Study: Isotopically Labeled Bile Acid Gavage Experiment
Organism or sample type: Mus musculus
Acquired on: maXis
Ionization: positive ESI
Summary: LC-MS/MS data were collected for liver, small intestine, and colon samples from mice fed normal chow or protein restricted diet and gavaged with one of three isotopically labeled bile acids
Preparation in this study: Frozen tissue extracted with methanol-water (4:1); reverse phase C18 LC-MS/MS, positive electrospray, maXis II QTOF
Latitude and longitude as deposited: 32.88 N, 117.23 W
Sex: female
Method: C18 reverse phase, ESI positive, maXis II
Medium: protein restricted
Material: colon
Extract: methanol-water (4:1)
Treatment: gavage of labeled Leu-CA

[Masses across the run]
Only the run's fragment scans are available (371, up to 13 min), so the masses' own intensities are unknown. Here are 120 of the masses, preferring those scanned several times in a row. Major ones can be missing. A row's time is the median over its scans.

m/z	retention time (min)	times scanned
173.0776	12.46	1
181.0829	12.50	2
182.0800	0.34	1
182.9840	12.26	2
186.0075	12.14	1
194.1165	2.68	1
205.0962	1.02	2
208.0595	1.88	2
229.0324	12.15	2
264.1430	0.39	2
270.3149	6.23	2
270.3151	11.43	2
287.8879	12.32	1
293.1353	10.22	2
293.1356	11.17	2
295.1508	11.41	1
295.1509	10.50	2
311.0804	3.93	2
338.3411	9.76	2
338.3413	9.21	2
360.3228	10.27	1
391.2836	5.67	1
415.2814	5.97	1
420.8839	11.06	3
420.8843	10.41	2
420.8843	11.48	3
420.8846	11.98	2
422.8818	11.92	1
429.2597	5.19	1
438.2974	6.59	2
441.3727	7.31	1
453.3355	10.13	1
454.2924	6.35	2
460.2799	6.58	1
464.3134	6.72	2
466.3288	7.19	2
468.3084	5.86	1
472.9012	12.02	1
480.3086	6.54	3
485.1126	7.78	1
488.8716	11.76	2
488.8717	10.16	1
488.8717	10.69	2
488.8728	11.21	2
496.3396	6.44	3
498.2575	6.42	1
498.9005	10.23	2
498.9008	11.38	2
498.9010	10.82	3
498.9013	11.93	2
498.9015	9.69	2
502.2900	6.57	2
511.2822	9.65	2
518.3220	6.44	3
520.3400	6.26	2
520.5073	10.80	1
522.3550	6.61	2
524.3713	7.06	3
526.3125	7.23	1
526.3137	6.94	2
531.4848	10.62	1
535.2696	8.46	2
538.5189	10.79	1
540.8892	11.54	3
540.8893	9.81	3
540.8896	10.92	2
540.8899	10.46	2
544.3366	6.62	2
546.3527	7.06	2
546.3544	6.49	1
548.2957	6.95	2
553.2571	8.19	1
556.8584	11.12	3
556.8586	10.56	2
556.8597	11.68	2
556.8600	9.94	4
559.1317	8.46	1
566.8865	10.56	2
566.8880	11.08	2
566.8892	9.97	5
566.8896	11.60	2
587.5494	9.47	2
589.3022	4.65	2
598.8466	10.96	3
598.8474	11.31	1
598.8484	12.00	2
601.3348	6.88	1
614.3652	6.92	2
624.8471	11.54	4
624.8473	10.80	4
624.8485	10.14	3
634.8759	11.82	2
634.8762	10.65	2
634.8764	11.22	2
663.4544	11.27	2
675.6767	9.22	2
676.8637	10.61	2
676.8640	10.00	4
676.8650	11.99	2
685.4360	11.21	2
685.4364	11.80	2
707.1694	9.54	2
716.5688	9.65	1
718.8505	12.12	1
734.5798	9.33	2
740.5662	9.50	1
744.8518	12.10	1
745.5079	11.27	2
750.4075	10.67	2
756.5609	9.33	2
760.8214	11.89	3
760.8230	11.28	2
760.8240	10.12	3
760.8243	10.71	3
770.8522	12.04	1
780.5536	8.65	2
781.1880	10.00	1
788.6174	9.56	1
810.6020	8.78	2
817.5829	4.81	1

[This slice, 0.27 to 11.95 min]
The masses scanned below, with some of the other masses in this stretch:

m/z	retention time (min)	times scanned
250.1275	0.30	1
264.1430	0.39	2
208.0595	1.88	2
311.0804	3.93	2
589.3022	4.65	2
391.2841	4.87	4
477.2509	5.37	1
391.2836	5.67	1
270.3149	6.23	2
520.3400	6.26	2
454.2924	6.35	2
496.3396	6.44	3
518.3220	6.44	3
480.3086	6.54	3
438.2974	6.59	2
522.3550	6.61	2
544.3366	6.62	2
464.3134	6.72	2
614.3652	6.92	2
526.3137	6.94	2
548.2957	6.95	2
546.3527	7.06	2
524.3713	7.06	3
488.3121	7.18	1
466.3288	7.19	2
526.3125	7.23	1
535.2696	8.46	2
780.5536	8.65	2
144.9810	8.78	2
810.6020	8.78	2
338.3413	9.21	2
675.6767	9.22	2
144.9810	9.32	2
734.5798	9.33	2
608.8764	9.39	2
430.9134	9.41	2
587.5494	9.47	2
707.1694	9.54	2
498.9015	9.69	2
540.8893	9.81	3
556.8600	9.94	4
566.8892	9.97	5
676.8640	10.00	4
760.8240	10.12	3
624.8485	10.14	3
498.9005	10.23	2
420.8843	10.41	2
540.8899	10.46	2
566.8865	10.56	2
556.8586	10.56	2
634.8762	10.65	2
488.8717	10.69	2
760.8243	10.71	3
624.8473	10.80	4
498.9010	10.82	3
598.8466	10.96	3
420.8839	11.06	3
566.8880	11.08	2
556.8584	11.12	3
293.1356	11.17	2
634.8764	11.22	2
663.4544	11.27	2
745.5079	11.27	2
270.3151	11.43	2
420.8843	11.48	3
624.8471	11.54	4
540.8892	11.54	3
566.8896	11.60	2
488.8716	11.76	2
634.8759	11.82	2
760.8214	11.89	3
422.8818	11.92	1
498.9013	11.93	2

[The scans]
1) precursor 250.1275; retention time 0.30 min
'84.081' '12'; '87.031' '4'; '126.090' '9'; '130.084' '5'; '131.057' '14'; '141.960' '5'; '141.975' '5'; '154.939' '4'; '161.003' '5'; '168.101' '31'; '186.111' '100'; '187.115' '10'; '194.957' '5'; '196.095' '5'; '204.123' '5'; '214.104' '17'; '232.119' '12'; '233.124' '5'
Precursor loses 2 H2O to 214.104, CH2O2 + H2O to 186.111. Ranked ion formulas (unconfirmed): C10H20NO6+, score 0.82. The first would be C10H19NO6 as [M+H]+. Assuming C10H20NO6+: fragment formulas: 204.123 C9H18NO4+, 196.095 C10H14NO3+, 186.111 C9H16NO3+, 168.101 C9H14NO2+, 130.084 C6H12NO2+, 126.090 C7H12NO+, 84.081 C5H10N+. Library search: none.

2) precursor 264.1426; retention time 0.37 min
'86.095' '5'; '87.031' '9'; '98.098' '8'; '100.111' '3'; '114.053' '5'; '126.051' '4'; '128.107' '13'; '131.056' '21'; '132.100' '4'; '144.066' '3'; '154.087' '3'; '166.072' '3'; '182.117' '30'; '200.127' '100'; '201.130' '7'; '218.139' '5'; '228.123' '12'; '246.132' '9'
C11H22NO6+; most likely C11H21NO6 as [M+H]+. No structure assigned. A better scan would help confirm this. (p = 0.79).
Assigned peaks:
  246.132: C11H20NO5+
  200.127: C10H18NO3+
  182.117: C10H16NO2+
  128.107: C7H14NO+
  114.053: C5H8NO2+

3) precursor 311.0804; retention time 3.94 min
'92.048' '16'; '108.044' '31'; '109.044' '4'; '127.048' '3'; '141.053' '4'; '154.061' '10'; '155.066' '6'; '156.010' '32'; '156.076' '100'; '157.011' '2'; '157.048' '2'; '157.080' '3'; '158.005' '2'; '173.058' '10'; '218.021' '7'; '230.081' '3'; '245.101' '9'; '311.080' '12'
[M+H]+ of C12H14N4O4S, probably Sulfadimethoxine, COc1cc(NS(=O)(=O)c2ccc(N)cc2)nc(OC)n1. (p = 0.79). Class: Benzene and substituted derivatives.
Structure candidates for C12H14N4O4S [M+H]+, most likely first:
  Sulfadimethoxine, COc1cc(NS(=O)(=O)c2ccc(N)cc2)nc(OC)n1, p=0.79
  sulphamoprine, COc1cc(OC)nc(NS(=O)(=O)c2ccc(N)cc2)n1, p=0.09
  Sulfadoxine, COc1ncnc(NS(=O)(=O)c2ccc(N)cc2)c1OC, p=0.05
  none of these, p=0.07
Assigned peaks:
  311.080: C12H15N4O4S+ precursor
  245.101: C12H13N4O2+
  218.021: C6H8N3O4S+
  156.076: C6H10N3O2+
  156.010: C6H6NO2S+
  154.061: C6H8N3O2+
  141.053: C7H9O3+
  108.044: C6H6NO+
  92.048: C6H6N+

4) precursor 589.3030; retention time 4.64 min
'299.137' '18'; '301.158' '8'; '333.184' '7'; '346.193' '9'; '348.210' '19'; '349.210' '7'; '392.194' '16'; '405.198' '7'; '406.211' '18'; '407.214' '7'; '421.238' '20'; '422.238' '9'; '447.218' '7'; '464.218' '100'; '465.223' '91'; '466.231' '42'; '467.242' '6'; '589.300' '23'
C33H41N4O6+; most likely C33H40N4O6 as [M+H]+. No structure assigned. (p = 0.86). Class: Tetrapyrroles and derivatives.
Structure candidates for C33H40N4O6 [M+H]+, most likely first:
  CC=C1C(=CC2=NC(=Cc3[nH]c(CC4NC(=O)C(CC)=C4C)c(C)c3CCC(=O)O)C(CCC(=O)O)=C2C)NC(=O)C1C (in silico), p=0.13
  none of these, p=0.87
Assigned peaks:
  589.300: C33H41N4O6+ precursor
  466.231: C26H32N3O5+
  465.223: C28H33O6+
  464.218: C31H30NO3+
  406.211: C24H28N3O3+
  405.198: C21H29N2O6+
  392.194: C23H26N3O3+
  349.210: C19H29N2O4+
  348.210: C15H30N3O6+
  333.184: C23H25O2+
  301.158: C22H21O+
  299.137: C17H19N2O3+

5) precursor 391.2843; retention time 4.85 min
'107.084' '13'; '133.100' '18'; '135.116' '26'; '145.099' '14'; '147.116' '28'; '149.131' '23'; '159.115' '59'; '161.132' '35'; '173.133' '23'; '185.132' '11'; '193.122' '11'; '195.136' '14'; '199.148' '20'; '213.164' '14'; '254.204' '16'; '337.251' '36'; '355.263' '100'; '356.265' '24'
C24H39O4+; most likely C24H38O4 as [M+H]+. No structure assigned. (p = 0.80). Class: Steroids and steroid derivatives.
Structure candidates, most likely first:
  CC(CCC(=O)O)C1CCC2C3CC(=O)C4CC(O)CCC4(C)C3CCC12C as [M+H]+, p=0.16
  3beta,7beta-Dihydroxychol-5-en-24-oic Acid, CC(CCC(=O)O)C1CCC2C3C(O)C=C4CC(O)CCC4(C)C3CCC12C as [M+H]+, p=0.06
  Muricholic acid, CC(CCC(=O)O)C1CCC2C3C(O)C(O)C4CC(O)CCC4(C)C3CCC12C as [M+H-H2O]+, p=0.04
  12alpha-hydroxy-3-oxo-5beta-cholan-24-oate, CC(CCC(=O)O)C1CCC2C3CCC4CC(=O)CCC4(C)C3CC(O)C12C as [M+H]+, p=0.04
  none of these, p=0.70
Assigned peaks:
  337.251: C24H33O+
  199.148: C15H19+
  195.136: C12H19O2+
  193.122: C12H17O2+
  185.132: C14H17+
  161.132: C12H17+
  159.115: C12H15+
  149.131: C11H17+
  147.116: C11H15+
  145.099: C11H13+
  135.116: C10H15+
  133.100: C10H13+
  107.084: C8H11+

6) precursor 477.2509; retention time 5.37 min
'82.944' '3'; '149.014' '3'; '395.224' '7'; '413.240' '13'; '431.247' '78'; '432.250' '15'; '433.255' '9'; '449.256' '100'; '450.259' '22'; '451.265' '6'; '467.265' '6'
Ranked ion formulas (unconfirmed): C23H43O6P2+, score 0.10. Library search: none.

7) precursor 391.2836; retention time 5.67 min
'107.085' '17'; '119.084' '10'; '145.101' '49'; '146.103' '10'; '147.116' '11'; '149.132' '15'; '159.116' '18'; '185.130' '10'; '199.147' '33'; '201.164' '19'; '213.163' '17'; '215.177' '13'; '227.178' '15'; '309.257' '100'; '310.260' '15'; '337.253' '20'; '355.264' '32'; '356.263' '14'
Composition C24H39O4+; not identified further. A better scan would help confirm this.

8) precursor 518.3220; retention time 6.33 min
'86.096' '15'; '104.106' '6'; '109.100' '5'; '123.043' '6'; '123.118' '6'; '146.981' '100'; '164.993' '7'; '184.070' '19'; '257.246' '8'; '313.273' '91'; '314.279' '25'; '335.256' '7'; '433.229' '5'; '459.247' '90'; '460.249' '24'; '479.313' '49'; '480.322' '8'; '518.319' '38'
Tentatively the lipid LPC 16:0 (C24H50NO7P, [M+Na]+). (p = 0.68).
Assigned peaks:
  518.319: C24H50NNaO7P+ precursor
  459.247: C21H41NaO7P+
  433.229: C19H39NaO7P+
  335.256: C21H35O3+
  313.273: C19H37O3+
  257.246: C16H33O2+
  146.981: C2H5NaO4P+
  123.043: C7H7O2+
  109.100: C8H13+
  104.106: C5H14NO+
  86.096: C5H12N+

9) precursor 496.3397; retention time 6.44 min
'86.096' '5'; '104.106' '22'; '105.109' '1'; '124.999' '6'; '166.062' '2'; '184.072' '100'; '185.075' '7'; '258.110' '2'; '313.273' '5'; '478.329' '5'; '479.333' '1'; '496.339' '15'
Comes out with scan 8, and the two masses fit one molecule, C24H50NO7P, as [M+Na]+ there and [M+H]+ here. lysophosphatidylcholine; LPC 16:0; C24H50NO7P; [M+H]+. The spectrum gives chain length, not branching or attachment site.
Assigned peaks:
  496.339: C24H51NO7P+ precursor
  184.072: C5H15NO4P+
  124.999: C2H6O4P+
  104.106: C5H14NO+
  86.096: C5H12N+

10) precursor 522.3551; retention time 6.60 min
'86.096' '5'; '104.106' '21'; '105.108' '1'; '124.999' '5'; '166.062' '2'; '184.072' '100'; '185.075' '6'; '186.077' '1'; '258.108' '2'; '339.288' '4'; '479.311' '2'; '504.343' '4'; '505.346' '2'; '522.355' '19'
Fragments are those of a lysophosphatidylcholine. Mass fits LPC 18:1, C26H52NO7P, as [M+H]+. Double-bond position and branching are not determined.
Assigned peaks:
  522.355: C26H53NO7P+ precursor
  504.343: C26H51NO6P+
  339.288: C21H39O3+
  184.072: C5H15NO4P+
  124.999: C2H6O4P+
  104.106: C5H14NO+
  86.096: C5H12N+

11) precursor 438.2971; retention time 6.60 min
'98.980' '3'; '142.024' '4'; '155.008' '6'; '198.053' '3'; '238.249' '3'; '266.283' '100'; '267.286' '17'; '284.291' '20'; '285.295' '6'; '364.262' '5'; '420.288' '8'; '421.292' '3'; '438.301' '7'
Tentatively the lipid LPE O-16:1 (C21H44NO6P, [M+H]+). This ion alone may not settle the call. (p = 0.50).
Assigned peaks:
  266.283: C18H36N+

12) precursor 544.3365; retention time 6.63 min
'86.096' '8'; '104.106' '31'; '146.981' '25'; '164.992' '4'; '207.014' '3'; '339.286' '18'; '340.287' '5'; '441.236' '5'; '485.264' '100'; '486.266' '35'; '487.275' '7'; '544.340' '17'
Elutes with scan 10, and the two masses fit one molecule, C26H52NO7P, as [M+H]+ there and [M+Na]+ here. So this ion is probably C26H52NNaO7P+.
Assigned peaks:
  544.340: C26H52NNaO7P+ precursor
  487.275: C23H45NaO7P+
  441.236: C21H39NaO6P+
  164.992: C2H7NaO5P+
  146.981: C2H5NaO4P+
  104.106: C5H14NO+
  86.096: C5H12N+

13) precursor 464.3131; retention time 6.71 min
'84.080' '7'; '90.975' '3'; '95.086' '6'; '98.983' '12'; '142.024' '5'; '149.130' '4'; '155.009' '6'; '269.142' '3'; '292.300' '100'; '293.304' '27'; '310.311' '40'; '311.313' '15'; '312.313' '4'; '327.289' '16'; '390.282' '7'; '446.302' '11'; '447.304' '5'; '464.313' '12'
Composition C23H47NO6P+; not identified further. A better scan would help confirm this.

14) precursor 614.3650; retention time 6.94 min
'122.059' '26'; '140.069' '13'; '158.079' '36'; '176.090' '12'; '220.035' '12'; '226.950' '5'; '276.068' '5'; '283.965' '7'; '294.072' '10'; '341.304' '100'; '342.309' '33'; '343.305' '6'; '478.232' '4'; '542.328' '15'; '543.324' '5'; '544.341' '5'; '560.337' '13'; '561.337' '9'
Ranked ion formulas (unconfirmed): C28H57NO11P+, score 0.44. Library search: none.

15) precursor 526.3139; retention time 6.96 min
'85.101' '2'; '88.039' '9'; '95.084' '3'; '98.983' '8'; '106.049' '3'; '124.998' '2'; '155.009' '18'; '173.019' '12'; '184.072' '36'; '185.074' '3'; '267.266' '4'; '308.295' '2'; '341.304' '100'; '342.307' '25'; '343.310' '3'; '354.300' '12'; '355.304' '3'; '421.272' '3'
Tentatively the lipid LPS 18:0 (C24H48NO9P, [M+H]+). (p = 0.57).
Assigned peaks:
  341.304: C21H41O3+
  184.072: C5H15NO4P+
  173.019: C3H10O6P+
  155.009: C3H8O5P+
  98.983: H4O4P+
  88.039: C3H6NO2+

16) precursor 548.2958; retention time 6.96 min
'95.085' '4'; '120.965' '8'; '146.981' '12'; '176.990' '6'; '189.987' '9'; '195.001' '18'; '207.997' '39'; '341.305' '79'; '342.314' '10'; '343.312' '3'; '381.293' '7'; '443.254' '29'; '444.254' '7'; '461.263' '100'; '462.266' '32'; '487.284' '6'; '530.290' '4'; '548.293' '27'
Comes out with scan 15, and the two masses fit one molecule, C24H48NO9P, as [M+H]+ there and [M+Na]+ here. Tentatively the lipid LPS 18:0 (C24H48NO9P, [M+Na]+). (p = 0.60).
Assigned peaks:
  548.293: C24H48NNaO9P+ precursor
  443.254: C23H40O6P+
  207.997: C3H8NNaO6P+
  195.001: C3H9NaO6P+
  189.987: C3H6NNaO5P+
  176.990: C3H7NaO5P+
  146.981: C2H5NaO4P+

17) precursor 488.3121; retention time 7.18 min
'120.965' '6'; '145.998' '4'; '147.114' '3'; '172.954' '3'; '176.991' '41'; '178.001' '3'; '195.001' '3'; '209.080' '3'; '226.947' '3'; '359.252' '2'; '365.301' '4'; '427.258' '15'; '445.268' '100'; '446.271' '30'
Probably LPE O-18:1, C23H48NO6P, as [M+Na]+. (p = 0.72).
Assigned peaks:
  445.268: C21H43NaO6P+
  427.258: C21H41NaO5P+
  365.301: C21H42NaO3+
  176.991: C3H7NaO5P+

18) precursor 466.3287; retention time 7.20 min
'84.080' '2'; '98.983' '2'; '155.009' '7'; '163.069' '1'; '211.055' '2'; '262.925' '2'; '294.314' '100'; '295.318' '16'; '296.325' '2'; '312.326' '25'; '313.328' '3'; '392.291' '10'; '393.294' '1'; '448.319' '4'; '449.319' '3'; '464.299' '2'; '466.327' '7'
Comes out with scan 17, and the two masses fit one molecule, C23H48NO6P, as [M+Na]+ there and [M+H]+ here. Tentatively the lipid LPE O-18:1 (C23H48NO6P, [M+H]+). This ion alone may not settle the call. (p = 0.67).
Assigned peaks:
  466.327: C23H49NO6P+ precursor
  392.291: C20H43NO4P+
  294.314: C20H40N+
  155.009: C3H8O5P+

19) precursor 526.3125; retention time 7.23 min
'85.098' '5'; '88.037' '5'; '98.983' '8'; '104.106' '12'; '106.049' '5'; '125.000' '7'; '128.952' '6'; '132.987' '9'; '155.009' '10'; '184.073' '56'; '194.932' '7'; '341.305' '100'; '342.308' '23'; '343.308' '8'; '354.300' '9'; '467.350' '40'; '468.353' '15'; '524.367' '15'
Tentative composition C24H49NO9P+. A better scan would help confirm this.

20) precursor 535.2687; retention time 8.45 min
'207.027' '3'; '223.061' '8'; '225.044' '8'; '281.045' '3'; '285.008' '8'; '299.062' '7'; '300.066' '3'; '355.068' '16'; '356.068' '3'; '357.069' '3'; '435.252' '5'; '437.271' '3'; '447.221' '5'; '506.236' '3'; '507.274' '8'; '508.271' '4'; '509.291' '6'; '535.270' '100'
Likely siloxane background ion. A better scan would help confirm this. (p = 0.93)

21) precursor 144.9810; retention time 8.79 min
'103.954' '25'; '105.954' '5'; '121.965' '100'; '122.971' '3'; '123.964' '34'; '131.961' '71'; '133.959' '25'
Likely inorganic or metal-containing ion. (p = 0.80)

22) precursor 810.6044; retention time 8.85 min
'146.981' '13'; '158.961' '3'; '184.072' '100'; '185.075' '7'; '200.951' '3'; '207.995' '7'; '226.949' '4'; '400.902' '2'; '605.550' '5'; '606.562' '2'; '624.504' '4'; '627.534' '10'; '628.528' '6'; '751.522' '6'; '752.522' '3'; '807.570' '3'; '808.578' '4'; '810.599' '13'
C46H85NO8P+; most likely C46H84NO8P as [M+H]+. No structure assigned. (p = 0.86). Class: Glycerophospholipids. A better scan would help confirm this.
Assigned peaks:
  810.599: C46H85NO8P+ precursor
  751.522: C43H76O8P+
  628.528: C40H70NO4+
  184.072: C5H15NO4P+

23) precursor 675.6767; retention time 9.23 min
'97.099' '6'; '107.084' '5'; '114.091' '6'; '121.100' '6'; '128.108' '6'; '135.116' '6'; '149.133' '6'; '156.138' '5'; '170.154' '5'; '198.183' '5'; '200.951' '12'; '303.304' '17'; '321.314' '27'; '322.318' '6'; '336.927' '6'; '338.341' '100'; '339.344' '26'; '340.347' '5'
Probably FA 22:1 amide, C22H43NO, as [2M+H]+. This ion alone may not settle the call. (p = 0.80).
Assigned peaks:
  338.341: C22H44NO+
  321.314: C22H41O+
  198.183: C12H24NO+
  156.138: C9H18NO+
  135.116: C10H15+
  121.100: C9H13+
  114.091: C6H12NO+
  107.084: C8H11+

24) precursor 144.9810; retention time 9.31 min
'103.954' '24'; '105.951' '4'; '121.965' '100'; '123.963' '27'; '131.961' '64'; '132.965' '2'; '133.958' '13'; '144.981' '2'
Likely inorganic or metal-containing ion. (p = 0.80)

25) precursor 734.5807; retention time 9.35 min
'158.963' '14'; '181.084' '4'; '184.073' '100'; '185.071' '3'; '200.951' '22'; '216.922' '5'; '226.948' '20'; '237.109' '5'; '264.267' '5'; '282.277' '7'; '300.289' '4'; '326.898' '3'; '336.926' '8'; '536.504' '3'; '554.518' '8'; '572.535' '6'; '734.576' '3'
Ranked ion formulas (unconfirmed): C39H81N3O7P+, score 0.23. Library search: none.

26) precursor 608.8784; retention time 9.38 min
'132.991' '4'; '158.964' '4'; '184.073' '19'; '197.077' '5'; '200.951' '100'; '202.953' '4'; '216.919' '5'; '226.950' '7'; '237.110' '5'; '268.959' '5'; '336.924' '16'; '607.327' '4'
Likely inorganic or metal-containing ion. (p = 0.80)

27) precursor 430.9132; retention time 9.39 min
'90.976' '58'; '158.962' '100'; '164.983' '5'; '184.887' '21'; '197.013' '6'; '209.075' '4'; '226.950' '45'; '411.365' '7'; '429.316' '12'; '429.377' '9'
Likely salt cluster ion. (p = 0.84)

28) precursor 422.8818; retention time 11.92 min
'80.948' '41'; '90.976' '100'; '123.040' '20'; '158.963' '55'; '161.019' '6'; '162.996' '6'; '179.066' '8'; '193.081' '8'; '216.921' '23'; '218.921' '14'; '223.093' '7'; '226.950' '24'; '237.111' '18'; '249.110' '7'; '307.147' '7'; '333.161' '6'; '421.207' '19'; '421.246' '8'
Likely inorganic or metal-containing ion. (p = 0.80)

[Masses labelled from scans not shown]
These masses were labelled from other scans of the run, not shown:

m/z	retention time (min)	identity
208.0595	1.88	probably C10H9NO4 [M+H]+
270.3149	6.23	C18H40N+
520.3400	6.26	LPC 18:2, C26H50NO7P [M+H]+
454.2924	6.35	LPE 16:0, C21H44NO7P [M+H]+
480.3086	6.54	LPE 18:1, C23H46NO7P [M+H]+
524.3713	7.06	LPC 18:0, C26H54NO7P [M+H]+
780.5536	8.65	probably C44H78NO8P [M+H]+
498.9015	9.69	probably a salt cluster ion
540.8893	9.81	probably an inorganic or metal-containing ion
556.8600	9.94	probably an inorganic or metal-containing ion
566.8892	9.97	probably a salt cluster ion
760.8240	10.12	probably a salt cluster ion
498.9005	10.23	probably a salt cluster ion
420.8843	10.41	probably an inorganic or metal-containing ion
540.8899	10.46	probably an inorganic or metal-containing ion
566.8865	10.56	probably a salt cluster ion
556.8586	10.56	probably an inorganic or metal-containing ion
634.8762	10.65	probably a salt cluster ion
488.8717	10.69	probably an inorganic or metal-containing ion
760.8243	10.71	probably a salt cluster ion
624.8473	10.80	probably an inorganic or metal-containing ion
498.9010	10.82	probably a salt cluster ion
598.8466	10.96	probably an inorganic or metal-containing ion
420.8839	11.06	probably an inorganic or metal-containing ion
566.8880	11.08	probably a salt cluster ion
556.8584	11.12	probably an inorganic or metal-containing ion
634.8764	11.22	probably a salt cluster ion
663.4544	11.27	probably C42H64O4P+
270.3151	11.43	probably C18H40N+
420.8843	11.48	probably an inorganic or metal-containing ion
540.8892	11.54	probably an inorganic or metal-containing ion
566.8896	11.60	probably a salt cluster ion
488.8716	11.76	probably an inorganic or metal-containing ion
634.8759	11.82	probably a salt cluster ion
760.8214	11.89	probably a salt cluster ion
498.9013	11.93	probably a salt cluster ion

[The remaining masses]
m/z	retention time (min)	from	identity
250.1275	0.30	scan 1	no label
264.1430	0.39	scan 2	probably C11H21NO6 [M+H]+
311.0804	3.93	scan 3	likely Sulfadimethoxine, C12H14N4O4S [M+H]+, often an added standard
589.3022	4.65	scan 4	probably C33H40N4O6 [M+H]+
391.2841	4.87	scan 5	probably C24H38O4 [M+H]+
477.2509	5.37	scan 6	no label
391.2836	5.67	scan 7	probably C24H39O4+
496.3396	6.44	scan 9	LPC 16:0, C24H50NO7P [M+H]+
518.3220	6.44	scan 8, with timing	probably [M+Na]+ of the molecule that gives 496.3396 (LPC 16:0)
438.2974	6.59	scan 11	tentatively LPE O-16:1, C21H44NO6P [M+H]+
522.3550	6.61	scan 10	LPC 18:1, C26H52NO7P [M+H]+
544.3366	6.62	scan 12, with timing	probably [M+Na]+ of the molecule that gives 522.3550 (LPC 18:1)
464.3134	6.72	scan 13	probably C23H47NO6P+
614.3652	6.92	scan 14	no label
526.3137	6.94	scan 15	tentatively LPS 18:0, C24H48NO9P [M+H]+
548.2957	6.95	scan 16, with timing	probably [M+Na]+ of the molecule that gives 526.3137 (tentatively LPS 18:0)
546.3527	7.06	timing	probably [M+Na]+ of the molecule that gives 524.3713 (LPC 18:0)
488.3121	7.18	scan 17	likely LPE O-18:1, C23H48NO6P [M+Na]+
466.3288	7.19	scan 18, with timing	probably [M+H]+ of the molecule that gives 488.3121 (likely LPE O-18:1)
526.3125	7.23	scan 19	tentatively C24H49NO9P+
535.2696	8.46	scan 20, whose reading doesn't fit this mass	no label
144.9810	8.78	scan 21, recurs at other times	probably an inorganic or metal-containing ion (perhaps background, or a peak's tail)
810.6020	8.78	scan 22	probably C46H84NO8P [M+H]+
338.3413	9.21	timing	probably [M+H]+ of the molecule that gives 675.6767 (likely FA 22:1 amide), usually a lab contaminant
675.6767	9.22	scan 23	likely FA 22:1 amide, C22H43NO [2M+H]+, usually a lab contaminant
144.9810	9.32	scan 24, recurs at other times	probably an inorganic or metal-containing ion (perhaps background, or a peak's tail)
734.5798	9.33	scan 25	no label
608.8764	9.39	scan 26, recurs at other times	probably an inorganic or metal-containing ion (perhaps background, or a peak's tail)
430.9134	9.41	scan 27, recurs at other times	probably a salt cluster ion (perhaps background, or a peak's tail)
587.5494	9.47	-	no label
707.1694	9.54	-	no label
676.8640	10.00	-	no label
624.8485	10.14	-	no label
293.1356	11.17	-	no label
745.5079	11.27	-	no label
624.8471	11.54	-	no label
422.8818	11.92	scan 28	probably an inorganic or metal-containing ion

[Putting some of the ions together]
- At 6.44 min, 2 masses probably come from one molecule, LPC 16:0 (C24H50NO7P): 496.3396 [M+H]+ and 518.3220 [M+Na]+.
- At 6.61 min, 2 masses probably come from one molecule, LPC 18:1 (C26H52NO7P): 522.3550 [M+H]+ and 544.3366 [M+Na]+.
- At 6.94 min, 2 masses probably come from one molecule, tentatively LPS 18:0 (C24H48NO9P): 526.3137 [M+H]+ and 548.2957 [M+Na]+.
- At 7.06 min, 2 masses probably come from one molecule, LPC 18:0 (C26H54NO7P): 524.3713 [M+H]+ and 546.3527 [M+Na]+.
- At 7.18 min, 2 masses probably come from one molecule, likely LPE O-18:1 (C23H48NO6P): 488.3121 [M+Na]+ and 466.3288 [M+H]+.
- At 9.22 min, 2 masses probably come from one molecule, likely FA 22:1 amide (C22H43NO), usually a lab contaminant: 675.6767 [2M+H]+ and 338.3413 [M+H]+.